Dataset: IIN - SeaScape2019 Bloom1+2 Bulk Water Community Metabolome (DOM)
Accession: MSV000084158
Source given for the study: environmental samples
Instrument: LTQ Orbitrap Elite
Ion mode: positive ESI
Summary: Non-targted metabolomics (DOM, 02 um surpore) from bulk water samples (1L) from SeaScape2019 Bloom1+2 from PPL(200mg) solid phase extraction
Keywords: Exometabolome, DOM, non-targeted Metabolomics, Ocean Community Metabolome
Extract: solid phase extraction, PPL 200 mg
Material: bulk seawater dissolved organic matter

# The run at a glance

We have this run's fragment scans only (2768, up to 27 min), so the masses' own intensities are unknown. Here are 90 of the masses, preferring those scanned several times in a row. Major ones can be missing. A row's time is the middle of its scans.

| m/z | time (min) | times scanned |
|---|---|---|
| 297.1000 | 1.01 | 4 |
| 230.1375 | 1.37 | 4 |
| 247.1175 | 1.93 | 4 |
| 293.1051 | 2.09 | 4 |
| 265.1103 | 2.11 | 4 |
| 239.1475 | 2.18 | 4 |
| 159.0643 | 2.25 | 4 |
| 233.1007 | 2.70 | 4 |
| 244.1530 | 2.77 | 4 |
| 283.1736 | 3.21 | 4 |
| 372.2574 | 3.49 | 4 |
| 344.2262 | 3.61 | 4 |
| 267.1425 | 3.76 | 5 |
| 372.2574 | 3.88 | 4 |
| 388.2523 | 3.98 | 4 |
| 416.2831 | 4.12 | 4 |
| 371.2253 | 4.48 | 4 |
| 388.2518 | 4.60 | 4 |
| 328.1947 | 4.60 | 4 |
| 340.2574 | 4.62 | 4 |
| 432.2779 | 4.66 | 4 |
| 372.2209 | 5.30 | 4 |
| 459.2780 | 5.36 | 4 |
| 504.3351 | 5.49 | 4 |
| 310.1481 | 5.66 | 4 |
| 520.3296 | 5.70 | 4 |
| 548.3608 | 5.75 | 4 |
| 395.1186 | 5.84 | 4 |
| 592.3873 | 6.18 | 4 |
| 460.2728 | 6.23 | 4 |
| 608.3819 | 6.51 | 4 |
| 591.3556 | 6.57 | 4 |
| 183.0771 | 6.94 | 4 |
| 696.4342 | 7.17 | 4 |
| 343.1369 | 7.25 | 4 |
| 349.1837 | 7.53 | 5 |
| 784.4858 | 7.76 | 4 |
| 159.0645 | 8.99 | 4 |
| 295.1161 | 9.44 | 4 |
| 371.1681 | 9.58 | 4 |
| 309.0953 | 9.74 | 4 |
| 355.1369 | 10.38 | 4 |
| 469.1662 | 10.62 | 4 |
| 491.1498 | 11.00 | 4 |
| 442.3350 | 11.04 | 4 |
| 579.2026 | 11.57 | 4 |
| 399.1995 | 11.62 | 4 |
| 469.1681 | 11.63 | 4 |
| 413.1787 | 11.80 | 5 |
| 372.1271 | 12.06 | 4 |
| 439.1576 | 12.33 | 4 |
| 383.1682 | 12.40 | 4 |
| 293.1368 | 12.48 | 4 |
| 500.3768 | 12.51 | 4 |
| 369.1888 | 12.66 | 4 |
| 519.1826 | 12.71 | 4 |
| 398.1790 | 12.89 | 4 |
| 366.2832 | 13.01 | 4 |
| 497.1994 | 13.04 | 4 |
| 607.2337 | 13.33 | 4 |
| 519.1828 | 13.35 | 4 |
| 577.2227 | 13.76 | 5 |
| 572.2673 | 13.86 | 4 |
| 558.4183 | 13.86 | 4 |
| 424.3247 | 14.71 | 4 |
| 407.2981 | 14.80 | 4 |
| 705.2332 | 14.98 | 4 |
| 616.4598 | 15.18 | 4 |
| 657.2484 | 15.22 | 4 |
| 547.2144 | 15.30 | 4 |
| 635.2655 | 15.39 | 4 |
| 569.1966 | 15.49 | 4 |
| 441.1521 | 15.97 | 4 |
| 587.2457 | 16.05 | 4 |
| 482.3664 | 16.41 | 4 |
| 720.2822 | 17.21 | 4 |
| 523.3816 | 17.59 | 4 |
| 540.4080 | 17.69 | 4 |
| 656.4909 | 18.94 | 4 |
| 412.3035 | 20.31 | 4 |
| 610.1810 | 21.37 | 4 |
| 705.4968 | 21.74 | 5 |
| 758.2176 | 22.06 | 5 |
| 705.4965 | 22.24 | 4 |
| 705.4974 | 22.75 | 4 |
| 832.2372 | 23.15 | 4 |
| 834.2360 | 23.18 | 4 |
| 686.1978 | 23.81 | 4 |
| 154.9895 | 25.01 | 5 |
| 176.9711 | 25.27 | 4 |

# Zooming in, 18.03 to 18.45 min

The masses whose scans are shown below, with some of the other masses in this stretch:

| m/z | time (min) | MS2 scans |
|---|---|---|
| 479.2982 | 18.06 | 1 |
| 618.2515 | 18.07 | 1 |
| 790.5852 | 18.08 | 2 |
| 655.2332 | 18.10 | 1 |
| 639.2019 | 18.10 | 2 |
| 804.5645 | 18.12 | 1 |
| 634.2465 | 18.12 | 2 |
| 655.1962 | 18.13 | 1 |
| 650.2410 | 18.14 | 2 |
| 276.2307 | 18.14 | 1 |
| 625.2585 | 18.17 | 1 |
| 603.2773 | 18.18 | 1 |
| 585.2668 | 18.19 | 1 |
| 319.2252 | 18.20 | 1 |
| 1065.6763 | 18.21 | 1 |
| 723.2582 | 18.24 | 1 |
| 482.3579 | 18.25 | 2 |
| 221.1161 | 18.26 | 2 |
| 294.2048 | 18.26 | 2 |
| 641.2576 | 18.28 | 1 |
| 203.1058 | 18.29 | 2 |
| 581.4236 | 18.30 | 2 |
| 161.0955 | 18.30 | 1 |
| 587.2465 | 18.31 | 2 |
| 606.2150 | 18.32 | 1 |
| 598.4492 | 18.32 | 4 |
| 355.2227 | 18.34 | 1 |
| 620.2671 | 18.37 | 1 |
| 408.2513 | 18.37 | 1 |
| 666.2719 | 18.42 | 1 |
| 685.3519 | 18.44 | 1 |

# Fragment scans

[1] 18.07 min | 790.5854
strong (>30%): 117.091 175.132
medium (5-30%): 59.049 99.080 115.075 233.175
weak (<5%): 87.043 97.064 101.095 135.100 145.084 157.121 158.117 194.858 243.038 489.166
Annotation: Likely CC(O)COC(C)COC(C)COC(C)COC(C)COC(C)COC(C)COC(C)COC(C)COC(C)COC(C)COC(C)COC(C)CO (C39H80O14, [M+NH4]+).
Candidates for C39H80O14 [M+NH4]+, with the chance of each:
- CC(O)COC(C)COC(C)COC(C)COC(C)COC(C)COC(C)COC(C)COC(C)COC(C)COC(C)COC(C)COC(C)CO (74%)
- other (26%)
Assigned peaks:
- 59.049: C3H7O+
- 87.043: C4H7O2+
- 99.080: C6H11O+
- 115.075: C6H11O2+
- 117.091: C6H13O2+
- 135.100: C6H15O3+
- 158.117: C8H16NO2+
- 175.132: C9H19O3+

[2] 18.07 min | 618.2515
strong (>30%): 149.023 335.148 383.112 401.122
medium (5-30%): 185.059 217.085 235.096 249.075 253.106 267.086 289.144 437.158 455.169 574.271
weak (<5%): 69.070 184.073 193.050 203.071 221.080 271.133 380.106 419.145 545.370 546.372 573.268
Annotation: Ion C31H40NO12+, likely [M+NH4]+ of C31H36O12; structure open.
Assigned peaks:
- 149.023: C8H5O3+
- 185.059: C12H9O2+
- 217.085: C13H13O3+
- 235.096: C13H15O4+
- 249.075: C13H13O5+
- 253.106: C13H17O5+
- 267.086: C13H15O6+
- 335.148: C18H23O6+
- 383.112: C21H19O7+
- 401.122: C21H21O8+
- 437.158: C25H25O7+ (C6H15NO5 lost)
- 455.169: C25H27O8+ (C6H13NO4 lost)

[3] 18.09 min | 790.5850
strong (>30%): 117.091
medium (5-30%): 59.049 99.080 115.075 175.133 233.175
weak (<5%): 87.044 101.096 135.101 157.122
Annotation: Likely CC(O)COC(C)COC(C)COC(C)COC(C)COC(C)COC(C)COC(C)COC(C)COC(C)COC(C)COC(C)COC(C)CO (C39H80O14, [M+NH4]+). Class: Organooxygen compounds.
Candidates for C39H80O14 [M+NH4]+, with the chance of each:
- CC(O)COC(C)COC(C)COC(C)COC(C)COC(C)COC(C)COC(C)COC(C)COC(C)COC(C)COC(C)COC(C)CO (75%)
- other (25%)
Assigned peaks:
- 59.049: C3H7O+
- 99.080: C6H11O+
- 115.075: C6H11O2+
- 117.091: C6H13O2+
- 135.101: C6H15O3+
- 175.133: C9H19O3+
- 233.175: C12H25O4+

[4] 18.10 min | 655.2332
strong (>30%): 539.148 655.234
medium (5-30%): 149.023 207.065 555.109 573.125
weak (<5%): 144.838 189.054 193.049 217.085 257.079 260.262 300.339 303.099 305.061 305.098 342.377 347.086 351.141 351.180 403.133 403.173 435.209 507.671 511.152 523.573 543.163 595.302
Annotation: Tentative composition C32H40NaO13+.

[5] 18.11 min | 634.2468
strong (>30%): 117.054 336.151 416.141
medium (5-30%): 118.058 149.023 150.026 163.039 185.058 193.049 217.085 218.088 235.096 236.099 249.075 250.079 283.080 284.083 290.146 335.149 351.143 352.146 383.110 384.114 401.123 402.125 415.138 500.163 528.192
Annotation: Ion C31H40NO13+, likely [M+NH4]+ of C31H36O13; structure open. A better scan would help confirm this.
Assigned peaks:
- 117.054: C5H9O3+
- 149.023: C8H5O3+
- 163.039: C9H7O3+
- 193.049: C10H9O4+
- 217.085: C13H13O3+
- 235.096: C13H15O4+
- 249.075: C13H13O5+
- 283.080: C13H15O7+
- 335.149: C18H23O6+
- 351.143: C18H23O7+
- 383.110: C21H19O7+
- 401.123: C21H21O8+
- 415.138: C22H23O8+

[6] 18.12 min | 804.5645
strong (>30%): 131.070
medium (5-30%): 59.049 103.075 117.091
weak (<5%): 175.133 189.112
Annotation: Ion C39H82NO15+, likely [M+NH4]+ of C39H78O15; structure open.
Candidates for C39H78O15 [M+NH4]+, with the chance of each:
- CC(O)COC(C)COC(C)COC(C)COC(C)COC(C)COC(C)COC(C)COC(C)COC(C)COC(C)COC(C)COC(C)C(=O)O (in silico) (7%)
- CC(O)COC(C)COC(C)COC(C)COC(C)COC(C)COC(C)COC(C)COC(C)COC(C)COC(C)COC(C)COCCC(=O)O (6%)
- other (87%)
Assigned peaks:
- 59.049: C3H7O+
- 103.075: C5H11O2+
- 117.091: C6H13O2+
- 131.070: C6H11O3+

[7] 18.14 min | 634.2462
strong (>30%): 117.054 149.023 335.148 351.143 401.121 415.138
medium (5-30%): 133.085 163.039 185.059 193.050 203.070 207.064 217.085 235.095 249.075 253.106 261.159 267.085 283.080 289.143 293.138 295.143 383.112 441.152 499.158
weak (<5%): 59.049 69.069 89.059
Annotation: Ion C31H40NO13+, likely [M+NH4]+ of C31H36O13; structure open.
Assigned peaks:
- 59.049: C3H7O+
- 69.069: C5H9+
- 89.059: C4H9O2+
- 117.054: C5H9O3+
- 133.085: C6H13O3+
- 149.023: C8H5O3+
- 163.039: C9H7O3+
- 185.059: C12H9O2+
- 193.050: C10H9O4+
- 203.070: C12H11O3+
- 207.064: C11H11O4+
- 217.085: C13H13O3+
- 235.095: C13H15O4+
- 249.075: C13H13O5+
- 253.106: C13H17O5+
- 267.085: C13H15O6+
- 283.080: C13H15O7+
- 289.143: C17H21O4+
- 293.138: C16H21O5+
- 335.148: C18H23O6+
- 351.143: C18H23O7+
- 383.112: C21H19O7+
- 401.121: C21H21O8+
- 415.138: C22H23O8+
- 441.152: C24H25O8+ (C7H15NO5 lost)
- 499.158: C26H27O10+ (C5H13NO3 lost)

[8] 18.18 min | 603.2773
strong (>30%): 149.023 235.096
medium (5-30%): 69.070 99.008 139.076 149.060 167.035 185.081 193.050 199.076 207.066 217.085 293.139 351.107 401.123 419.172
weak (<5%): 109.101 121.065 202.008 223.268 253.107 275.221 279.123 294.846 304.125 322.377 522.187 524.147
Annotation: Tentative composition C32H43O11+.
Assigned peaks:
- 69.070: C5H9+
- 99.008: C4H3O3+
- 109.101: C8H13+
- 149.023: C8H5O3+
- 185.081: C9H13O4+
- 217.085: C13H13O3+
- 235.096: C13H15O4+
- 253.107: C13H17O5+
- 351.107: C17H19O8+
- 401.123: C21H21O8+

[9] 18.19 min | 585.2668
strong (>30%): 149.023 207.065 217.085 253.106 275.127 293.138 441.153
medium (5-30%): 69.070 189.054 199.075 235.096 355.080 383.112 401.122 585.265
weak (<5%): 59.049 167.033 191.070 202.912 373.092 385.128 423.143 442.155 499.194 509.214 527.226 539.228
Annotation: Tentative composition C32H41O10+. This ion alone may not settle the call.
Assigned peaks:
- 69.070: C5H9+
- 149.023: C8H5O3+
- 167.033: C8H7O4+
- 189.054: C11H9O3+
- 199.075: C13H11O2+
- 207.065: C11H11O4+
- 217.085: C13H13O3+
- 235.096: C13H15O4+
- 253.106: C13H17O5+
- 275.127: C16H19O4+
- 293.138: C16H21O5+
- 355.080: C19H15O7+
- 383.112: C21H19O7+
- 401.122: C21H21O8+ (C11H20O2 lost)
- 441.153: C24H25O8+ (C8H16O2 lost)
- 585.265: C32H41O10+ (precursor)

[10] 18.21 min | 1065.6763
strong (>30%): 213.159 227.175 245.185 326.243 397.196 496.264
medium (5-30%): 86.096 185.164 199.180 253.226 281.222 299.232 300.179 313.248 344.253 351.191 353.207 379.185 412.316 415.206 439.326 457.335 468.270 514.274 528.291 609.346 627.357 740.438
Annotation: Tentative composition C53H93N8O14+.
Assigned peaks:
- 86.096: C5H12N+
- 185.164: C10H21N2O+
- 199.180: C11H23N2O+
- 213.159: C11H21N2O2+
- 227.175: C12H23N2O2+
- 245.185: C12H25N2O3+
- 253.226: C15H29N2O+
- 281.222: C16H29N2O2+
- 299.232: C16H31N2O3+
- 300.179: C15H26NO5+
- 313.248: C17H33N2O3+
- 326.243: C17H32N3O3+
- 344.253: C17H34N3O4+
- 415.206: C19H31N2O8+
- 740.438: C31H62N7O13+

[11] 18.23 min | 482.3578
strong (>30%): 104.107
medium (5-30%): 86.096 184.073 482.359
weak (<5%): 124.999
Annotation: Likely the lipid LPC O-16:0 (C24H52NO6P, [M+H]+).
Assigned peaks:
- 86.096: C5H12N+
- 104.107: C5H14NO+
- 124.999: C2H6O4P+
- 184.073: C5H15NO4P+
- 482.359: C24H53NO6P+ (precursor)

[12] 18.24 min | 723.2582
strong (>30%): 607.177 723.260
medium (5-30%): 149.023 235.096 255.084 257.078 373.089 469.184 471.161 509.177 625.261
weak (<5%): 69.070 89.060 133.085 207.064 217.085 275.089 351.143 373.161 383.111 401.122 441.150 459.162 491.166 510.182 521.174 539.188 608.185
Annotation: Ion C36H44NaO14+, likely [M+Na]+ of C36H44O14; structure open.
Assigned peaks:
- 69.070: C5H9+
- 89.060: C4H9O2+
- 133.085: C6H13O3+
- 149.023: C8H5O3+
- 207.064: C11H11O4+
- 217.085: C13H13O3+
- 235.096: C13H15O4+
- 255.084: C10H16NaO6+
- 257.078: C13H14NaO4+
- 275.089: C13H16NaO5+
- 351.143: C18H23O7+
- 373.089: C17H18NaO8+
- 373.161: C19H26NaO6+
- 383.111: C21H19O7+
- 401.122: C21H21O8+
- 441.150: C22H26NaO8+
- 459.162: C22H28NaO9+
- 469.184: C26H29O8+
- 471.161: C23H28NaO9+
- 491.166: C26H28NaO8+
- 509.177: C26H30NaO9+
- 607.177: C30H32NaO12+ (C6H12O2 lost)
- 608.185: C30H33NaO12+•
- 723.260: C36H44NaO14+ (precursor)

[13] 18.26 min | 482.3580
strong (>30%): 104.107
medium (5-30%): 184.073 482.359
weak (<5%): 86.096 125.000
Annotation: Likely the lipid LPC O-16:0 (C24H52NO6P, [M+H]+).
Assigned peaks:
- 86.096: C5H12N+
- 104.107: C5H14NO+
- 184.073: C5H15NO4P+
- 482.359: C24H53NO6P+ (precursor)

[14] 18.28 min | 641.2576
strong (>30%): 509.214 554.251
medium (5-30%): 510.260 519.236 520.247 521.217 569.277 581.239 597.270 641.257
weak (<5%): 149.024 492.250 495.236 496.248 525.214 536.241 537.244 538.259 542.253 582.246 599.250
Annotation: Neutral losses: C2H4O2 to 581.239. Ranked ion formulas (unconfirmed): C35H37N4O8+, score 0.28.

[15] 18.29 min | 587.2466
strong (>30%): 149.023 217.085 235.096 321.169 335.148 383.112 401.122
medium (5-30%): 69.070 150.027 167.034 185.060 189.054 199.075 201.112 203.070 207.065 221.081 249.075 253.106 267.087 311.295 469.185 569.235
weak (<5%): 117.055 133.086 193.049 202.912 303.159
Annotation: Tentative composition C31H39O11+.
Assigned peaks:
- 69.070: C5H9+
- 149.023: C8H5O3+
- 167.034: C8H7O4+
- 185.060: C12H9O2+
- 189.054: C11H9O3+
- 193.049: C10H9O4+
- 199.075: C13H11O2+
- 201.112: C10H17O4+
- 203.070: C12H11O3+
- 207.065: C11H11O4+
- 217.085: C13H13O3+
- 221.081: C12H13O4+
- 235.096: C13H15O4+
- 249.075: C13H13O5+
- 253.106: C13H17O5+
- 321.169: C18H25O5+
- 335.148: C18H23O6+
- 383.112: C21H19O7+
- 401.122: C21H21O8+ (C10H18O3 lost)
- 469.185: C26H29O8+ (C5H10O3 lost)
- 569.235: C31H37O10+ (H2O lost)

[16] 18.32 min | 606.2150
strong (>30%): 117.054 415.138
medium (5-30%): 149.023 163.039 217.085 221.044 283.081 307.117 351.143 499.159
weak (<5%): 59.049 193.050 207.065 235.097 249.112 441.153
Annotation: Ion C29H36NO13+, likely [M+NH4]+ of C29H32O13; structure open.
Assigned peaks:
- 117.054: C5H9O3+
- 149.023: C8H5O3+
- 163.039: C9H7O3+
- 217.085: C13H13O3+
- 221.044: C11H9O5+
- 283.081: C13H15O7+
- 307.117: C16H19O6+
- 351.143: C18H23O7+
- 415.138: C22H23O8+ (C7H13NO5 lost)
- 499.159: C26H27O10+ (C3H9NO3 lost)

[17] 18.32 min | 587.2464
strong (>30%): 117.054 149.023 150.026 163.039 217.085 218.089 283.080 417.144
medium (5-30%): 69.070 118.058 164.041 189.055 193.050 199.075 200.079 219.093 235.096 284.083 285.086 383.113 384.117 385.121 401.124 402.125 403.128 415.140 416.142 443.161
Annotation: Tentative composition C31H39O11+. A better scan would help confirm this.

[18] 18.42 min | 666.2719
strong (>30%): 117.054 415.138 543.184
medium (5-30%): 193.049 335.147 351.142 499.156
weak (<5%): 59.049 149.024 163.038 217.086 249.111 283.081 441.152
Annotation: Ion C32H44NO14+, likely [M+NH4]+ of C32H40O14; structure open.
Assigned peaks:
- 59.049: C3H7O+
- 117.054: C5H9O3+
- 193.049: C10H9O4+
- 335.147: C18H23O6+
- 351.142: C18H23O7+
- 415.138: C22H23O8+
- 441.152: C24H25O8+

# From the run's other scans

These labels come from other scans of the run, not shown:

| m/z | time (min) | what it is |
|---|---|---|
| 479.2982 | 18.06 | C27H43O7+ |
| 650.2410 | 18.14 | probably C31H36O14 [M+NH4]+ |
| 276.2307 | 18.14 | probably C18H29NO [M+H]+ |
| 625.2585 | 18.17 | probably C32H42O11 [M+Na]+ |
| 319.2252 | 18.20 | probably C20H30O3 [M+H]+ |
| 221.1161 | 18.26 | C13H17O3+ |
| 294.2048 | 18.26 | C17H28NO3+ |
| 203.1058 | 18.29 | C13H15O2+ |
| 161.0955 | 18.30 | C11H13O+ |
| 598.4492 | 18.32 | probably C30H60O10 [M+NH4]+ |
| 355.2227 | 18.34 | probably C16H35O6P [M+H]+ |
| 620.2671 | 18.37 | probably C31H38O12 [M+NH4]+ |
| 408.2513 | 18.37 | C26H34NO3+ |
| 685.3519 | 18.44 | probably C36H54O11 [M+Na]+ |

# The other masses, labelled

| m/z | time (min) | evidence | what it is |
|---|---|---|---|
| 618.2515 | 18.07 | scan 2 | probably C31H36O12 [M+NH4]+ |
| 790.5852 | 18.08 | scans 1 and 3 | likely CC(O)COC(C)COC(C)COC(C)COC(C)COC(C)COC(C)COC(C)COC(C)COC(C)COC(C)COC(C)COC(C)CO, C39H80O14 [M+NH4]+, usually a lab contaminant |
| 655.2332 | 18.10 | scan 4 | tentatively C32H40NaO13+ |
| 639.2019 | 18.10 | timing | probably [M+Na]+ of the molecule that gives 634.2465 (C31H36O13) |
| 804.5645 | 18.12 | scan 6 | probably C39H78O15 [M+NH4]+ |
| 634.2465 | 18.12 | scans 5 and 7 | probably C31H36O13 [M+NH4]+ |
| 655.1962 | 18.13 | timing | probably [M+Na]+ of the molecule that gives 650.2410 (C31H36O14) |
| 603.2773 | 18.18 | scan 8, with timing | probably [M+H]+ of the molecule that gives 625.2585 (C32H42O11) |
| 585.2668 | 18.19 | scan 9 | tentatively C32H41O10+ |
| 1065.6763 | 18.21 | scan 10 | tentatively C53H93N8O14+ |
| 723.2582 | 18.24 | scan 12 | probably C36H44O14 [M+Na]+ |
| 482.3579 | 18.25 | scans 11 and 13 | likely LPC O-16:0, C24H52NO6P [M+H]+ |
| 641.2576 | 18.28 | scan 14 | unknown |
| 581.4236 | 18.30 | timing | probably [M+H]+ of the molecule that gives 598.4492 (C30H60O10) |
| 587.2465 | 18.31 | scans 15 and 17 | tentatively C31H39O11+ |
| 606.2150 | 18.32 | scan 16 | probably C29H32O13 [M+NH4]+ |
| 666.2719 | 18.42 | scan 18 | probably C32H40O14 [M+NH4]+ |

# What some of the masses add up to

- At 18.12 min, 2 masses probably come from one molecule, C31H36O13: 634.2465 [M+NH4]+ and 639.2019 [M+Na]+.
- At 18.14 min, 2 masses probably come from one molecule, C31H36O14: 650.2410 [M+NH4]+ and 655.1962 [M+Na]+.
- At 18.17 min, 2 masses probably come from one molecule, C32H42O11: 625.2585 [M+Na]+ and 603.2773 [M+H]+.
- At 18.32 min, 2 masses probably come from one molecule, C30H60O10: 598.4492 [M+NH4]+ and 581.4236 [M+H]+.